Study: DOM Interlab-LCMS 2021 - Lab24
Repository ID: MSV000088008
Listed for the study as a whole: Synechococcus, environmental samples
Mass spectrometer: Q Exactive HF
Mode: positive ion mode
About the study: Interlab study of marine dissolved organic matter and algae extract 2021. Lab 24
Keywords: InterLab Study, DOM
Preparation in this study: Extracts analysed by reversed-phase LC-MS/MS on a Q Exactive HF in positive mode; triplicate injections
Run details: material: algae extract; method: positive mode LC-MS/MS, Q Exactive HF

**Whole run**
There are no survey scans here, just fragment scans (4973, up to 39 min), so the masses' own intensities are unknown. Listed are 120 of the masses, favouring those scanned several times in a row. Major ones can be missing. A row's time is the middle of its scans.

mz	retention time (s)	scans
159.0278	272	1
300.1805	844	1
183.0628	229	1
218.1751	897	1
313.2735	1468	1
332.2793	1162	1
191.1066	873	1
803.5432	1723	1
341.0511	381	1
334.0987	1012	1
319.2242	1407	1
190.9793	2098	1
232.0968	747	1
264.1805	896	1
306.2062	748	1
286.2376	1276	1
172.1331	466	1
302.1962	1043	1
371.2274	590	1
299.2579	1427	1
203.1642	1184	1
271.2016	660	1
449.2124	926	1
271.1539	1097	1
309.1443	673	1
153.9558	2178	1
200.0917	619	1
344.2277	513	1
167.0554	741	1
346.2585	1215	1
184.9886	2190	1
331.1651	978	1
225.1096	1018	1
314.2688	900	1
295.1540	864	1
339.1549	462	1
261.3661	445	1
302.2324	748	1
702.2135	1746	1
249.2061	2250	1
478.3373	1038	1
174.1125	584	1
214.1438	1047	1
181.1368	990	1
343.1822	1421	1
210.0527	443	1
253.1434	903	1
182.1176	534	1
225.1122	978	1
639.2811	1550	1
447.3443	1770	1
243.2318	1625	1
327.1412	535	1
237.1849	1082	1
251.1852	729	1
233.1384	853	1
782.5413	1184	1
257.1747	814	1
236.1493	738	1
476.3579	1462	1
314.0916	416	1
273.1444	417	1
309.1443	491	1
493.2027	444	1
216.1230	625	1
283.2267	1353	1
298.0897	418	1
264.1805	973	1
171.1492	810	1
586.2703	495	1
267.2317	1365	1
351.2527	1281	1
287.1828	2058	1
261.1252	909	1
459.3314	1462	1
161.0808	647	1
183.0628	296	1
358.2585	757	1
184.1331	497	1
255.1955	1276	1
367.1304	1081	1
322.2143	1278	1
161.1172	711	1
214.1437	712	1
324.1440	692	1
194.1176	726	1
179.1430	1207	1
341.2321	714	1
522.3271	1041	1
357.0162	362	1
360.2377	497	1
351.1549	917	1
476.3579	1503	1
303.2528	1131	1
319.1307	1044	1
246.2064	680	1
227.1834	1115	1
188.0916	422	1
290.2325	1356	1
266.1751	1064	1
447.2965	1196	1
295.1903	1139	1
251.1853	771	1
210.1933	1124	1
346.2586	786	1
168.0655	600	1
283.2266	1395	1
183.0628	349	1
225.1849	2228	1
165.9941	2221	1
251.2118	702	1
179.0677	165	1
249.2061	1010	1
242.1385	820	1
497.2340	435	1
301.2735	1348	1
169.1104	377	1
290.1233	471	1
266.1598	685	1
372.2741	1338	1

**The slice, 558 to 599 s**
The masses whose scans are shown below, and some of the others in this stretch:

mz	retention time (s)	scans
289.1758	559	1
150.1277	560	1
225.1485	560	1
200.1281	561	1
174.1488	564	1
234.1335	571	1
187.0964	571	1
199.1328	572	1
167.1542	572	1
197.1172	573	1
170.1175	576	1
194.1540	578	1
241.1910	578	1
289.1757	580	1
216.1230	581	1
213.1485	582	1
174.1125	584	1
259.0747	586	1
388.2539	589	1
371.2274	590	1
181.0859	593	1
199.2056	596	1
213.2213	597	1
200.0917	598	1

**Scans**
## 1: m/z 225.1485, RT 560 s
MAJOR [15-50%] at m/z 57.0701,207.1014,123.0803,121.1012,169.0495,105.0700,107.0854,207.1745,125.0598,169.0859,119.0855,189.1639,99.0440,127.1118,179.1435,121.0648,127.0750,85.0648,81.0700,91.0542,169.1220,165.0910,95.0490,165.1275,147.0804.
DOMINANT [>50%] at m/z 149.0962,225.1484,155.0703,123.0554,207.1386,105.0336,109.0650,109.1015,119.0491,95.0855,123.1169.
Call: C13H21O3+; most likely C13H20O3 as [M+H]+. No structure assigned.
Ranked candidates for C13H20O3 [M+H]+: Furfuryl octanoate, CCCCCCCC(=O)OCc1ccco1 (0.14) | not listed (0.86)

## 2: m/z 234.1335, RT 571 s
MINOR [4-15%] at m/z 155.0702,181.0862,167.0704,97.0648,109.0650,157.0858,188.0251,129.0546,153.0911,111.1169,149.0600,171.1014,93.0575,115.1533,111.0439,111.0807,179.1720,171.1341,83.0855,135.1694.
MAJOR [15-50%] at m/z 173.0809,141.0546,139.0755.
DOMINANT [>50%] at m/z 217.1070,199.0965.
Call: C10H20NO5+; most likely C10H16O5 as [M+NH4]+. No structure assigned.

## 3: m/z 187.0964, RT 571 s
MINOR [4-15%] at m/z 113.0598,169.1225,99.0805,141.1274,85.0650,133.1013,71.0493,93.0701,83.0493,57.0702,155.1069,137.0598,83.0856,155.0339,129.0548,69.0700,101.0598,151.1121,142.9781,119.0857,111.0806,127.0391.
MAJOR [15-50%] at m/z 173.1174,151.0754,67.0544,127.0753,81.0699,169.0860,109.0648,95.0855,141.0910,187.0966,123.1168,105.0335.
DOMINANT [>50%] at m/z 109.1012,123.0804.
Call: C9H15O4+; most likely C9H14O4 as [M+H]+. No structure assigned.

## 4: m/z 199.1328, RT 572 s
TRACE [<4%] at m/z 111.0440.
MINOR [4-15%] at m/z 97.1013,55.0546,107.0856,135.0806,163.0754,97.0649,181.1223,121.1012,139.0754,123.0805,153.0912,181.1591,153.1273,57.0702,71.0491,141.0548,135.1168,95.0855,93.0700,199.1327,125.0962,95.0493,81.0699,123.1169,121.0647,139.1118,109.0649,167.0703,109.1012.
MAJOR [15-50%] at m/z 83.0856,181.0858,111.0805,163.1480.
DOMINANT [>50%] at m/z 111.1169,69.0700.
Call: Composition C11H19O3+; not identified further.

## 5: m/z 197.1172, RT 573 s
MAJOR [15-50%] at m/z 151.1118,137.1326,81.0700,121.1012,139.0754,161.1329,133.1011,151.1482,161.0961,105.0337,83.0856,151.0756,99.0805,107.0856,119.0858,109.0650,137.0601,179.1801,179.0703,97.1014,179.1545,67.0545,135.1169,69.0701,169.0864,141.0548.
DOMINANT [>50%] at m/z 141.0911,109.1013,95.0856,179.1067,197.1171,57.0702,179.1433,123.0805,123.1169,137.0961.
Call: Composition C11H17O3+; not identified further.

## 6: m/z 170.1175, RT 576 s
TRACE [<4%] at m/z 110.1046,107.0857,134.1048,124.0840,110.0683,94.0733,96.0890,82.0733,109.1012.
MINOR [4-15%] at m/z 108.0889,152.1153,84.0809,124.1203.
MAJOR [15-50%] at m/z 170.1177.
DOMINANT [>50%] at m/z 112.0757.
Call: C9H16NO2+; most likely C9H15NO2 as [M+H]+. No structure assigned.

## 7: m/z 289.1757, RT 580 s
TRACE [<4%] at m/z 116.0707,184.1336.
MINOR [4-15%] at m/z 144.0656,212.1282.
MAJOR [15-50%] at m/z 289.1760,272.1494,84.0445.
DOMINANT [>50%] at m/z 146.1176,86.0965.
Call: C13H25N2O5+; most likely C13H24N2O5 as [M+H]+. No structure assigned.
Ranked candidates for C13H24N2O5 [M+H]+: COC(=O)C(N)CCC(=O)NC(CC(C)C)C(=O)OC (in silico) (0.13) | not listed (0.87)

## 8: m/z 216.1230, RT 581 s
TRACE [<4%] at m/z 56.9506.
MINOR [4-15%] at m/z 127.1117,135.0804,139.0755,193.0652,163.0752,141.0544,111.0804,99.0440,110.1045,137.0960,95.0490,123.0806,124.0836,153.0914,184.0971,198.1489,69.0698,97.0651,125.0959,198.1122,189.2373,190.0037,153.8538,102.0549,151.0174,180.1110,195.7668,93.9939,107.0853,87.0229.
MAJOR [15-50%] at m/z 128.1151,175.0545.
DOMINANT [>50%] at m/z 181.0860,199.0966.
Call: Composition C10H18NO4+; not identified further.

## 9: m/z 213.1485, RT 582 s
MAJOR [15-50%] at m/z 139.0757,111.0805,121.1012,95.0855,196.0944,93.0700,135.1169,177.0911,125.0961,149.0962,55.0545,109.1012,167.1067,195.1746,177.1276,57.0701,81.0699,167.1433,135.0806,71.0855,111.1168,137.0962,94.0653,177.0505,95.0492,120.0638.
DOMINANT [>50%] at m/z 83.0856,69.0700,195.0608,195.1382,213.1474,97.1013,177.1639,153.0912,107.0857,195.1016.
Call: Composition C12H21O3+; not identified further.

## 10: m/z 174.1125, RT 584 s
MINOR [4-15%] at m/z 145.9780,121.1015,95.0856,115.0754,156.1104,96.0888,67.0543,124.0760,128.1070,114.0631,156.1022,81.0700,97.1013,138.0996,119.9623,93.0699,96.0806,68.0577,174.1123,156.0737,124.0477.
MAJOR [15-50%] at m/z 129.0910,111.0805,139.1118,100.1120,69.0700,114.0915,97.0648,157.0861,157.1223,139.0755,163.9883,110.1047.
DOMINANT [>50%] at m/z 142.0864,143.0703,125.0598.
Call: Fragments: 143.0703 C7H11O3+, 142.0864 C7H12NO2+, 129.0910 C7H13O2+, 125.0598 C7H9O2+. Composition C8H16NO3+; not identified further.

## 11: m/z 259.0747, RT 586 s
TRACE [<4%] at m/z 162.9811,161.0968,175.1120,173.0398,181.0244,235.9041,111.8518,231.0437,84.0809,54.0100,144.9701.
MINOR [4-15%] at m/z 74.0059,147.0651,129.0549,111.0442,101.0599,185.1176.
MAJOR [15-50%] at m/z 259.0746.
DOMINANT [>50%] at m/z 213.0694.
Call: Precursor loses CH2O2 to 213.0694. Fragment formulas: 213.0694 C9H13N2O2S+, 74.0059 C2H4NS+. Ion formula probably C10H15N2O4S+.

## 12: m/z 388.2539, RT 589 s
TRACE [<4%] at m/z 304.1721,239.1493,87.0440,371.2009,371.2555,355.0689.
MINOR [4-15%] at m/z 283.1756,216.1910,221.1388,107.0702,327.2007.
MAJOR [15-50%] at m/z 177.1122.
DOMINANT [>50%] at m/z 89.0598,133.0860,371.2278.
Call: C16H34O9, seen as [M+NH4]+; assigned to Octaethylene glycol, OCCOCCOCCOCCOCCOCCOCCOCCO.
Ranked candidates for C16H34O9 [M+NH4]+: Octaethylene glycol, OCCOCCOCCOCCOCCOCCOCCOCCO (0.91) | not listed (0.09)

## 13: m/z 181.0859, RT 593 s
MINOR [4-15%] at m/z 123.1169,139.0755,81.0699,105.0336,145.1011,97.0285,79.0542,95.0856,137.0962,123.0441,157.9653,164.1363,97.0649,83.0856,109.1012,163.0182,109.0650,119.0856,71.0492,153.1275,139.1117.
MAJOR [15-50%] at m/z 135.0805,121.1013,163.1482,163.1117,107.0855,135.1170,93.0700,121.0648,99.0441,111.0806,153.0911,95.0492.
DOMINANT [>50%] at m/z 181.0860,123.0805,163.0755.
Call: Fragment formulas: 163.0755 C10H11O2+, 135.0805 C9H11O+, 123.0805 C8H11O+, 121.0648 C8H9O+, 107.0855 C8H11+, 93.0700 C7H9+. Composition C10H13O3+; not identified further.

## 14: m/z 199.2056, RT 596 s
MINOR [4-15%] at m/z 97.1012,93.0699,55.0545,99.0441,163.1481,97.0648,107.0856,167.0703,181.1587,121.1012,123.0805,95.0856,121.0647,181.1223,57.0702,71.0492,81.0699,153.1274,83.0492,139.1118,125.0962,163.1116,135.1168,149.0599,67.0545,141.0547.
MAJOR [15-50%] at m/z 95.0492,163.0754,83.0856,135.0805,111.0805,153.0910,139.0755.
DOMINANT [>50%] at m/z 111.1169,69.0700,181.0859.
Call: C13H27O+; most likely C13H26O as [M+H]+. No structure assigned.

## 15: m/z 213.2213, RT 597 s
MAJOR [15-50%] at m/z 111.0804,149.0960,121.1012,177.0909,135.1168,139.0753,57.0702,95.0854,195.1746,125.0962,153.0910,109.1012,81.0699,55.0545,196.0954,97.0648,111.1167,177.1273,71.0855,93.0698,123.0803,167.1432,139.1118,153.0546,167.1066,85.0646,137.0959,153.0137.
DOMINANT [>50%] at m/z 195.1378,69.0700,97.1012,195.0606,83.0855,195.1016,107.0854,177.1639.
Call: C14H29O+; most likely C14H28O as [M+H]+. No structure assigned.

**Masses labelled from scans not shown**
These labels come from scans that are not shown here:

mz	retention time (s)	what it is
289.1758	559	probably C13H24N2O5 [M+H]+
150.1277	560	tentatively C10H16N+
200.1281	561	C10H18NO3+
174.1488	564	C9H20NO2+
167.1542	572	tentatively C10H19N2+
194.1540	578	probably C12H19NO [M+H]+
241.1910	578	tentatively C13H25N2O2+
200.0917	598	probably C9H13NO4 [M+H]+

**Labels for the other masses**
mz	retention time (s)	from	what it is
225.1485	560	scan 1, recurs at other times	probably C13H20O3 [M+H]+ (perhaps background, or a peak's tail)
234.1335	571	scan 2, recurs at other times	probably C10H16O5 [M+NH4]+ (perhaps background, or a peak's tail)
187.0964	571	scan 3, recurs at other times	probably C9H14O4 [M+H]+ (perhaps background, or a peak's tail)
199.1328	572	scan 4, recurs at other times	C11H19O3+ (perhaps background, or a peak's tail)
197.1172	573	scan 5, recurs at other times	C11H17O3+ (perhaps background, or a peak's tail)
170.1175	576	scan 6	probably C9H15NO2 [M+H]+
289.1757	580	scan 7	probably C13H24N2O5 [M+H]+
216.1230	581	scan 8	C10H18NO4+
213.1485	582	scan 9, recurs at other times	C12H21O3+ (perhaps background, or a peak's tail)
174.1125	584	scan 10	C8H16NO3+
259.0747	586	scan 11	tentatively C10H15N2O4S+
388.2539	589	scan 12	Octaethylene glycol, C16H34O9 [M+NH4]+, usually a lab contaminant
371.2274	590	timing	probably [M+H]+ of the molecule that gives 388.2539 (Octaethylene glycol), usually a lab contaminant
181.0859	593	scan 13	C10H13O3+
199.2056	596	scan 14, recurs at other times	probably C13H26O [M+H]+ (perhaps background, or a peak's tail)
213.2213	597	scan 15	probably C14H28O [M+H]+

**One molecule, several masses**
- At 589 s, 2 masses probably come from one molecule, Octaethylene glycol (C16H34O9), usually a lab contaminant: 388.2539 [M+NH4]+ and 371.2274 [M+H]+.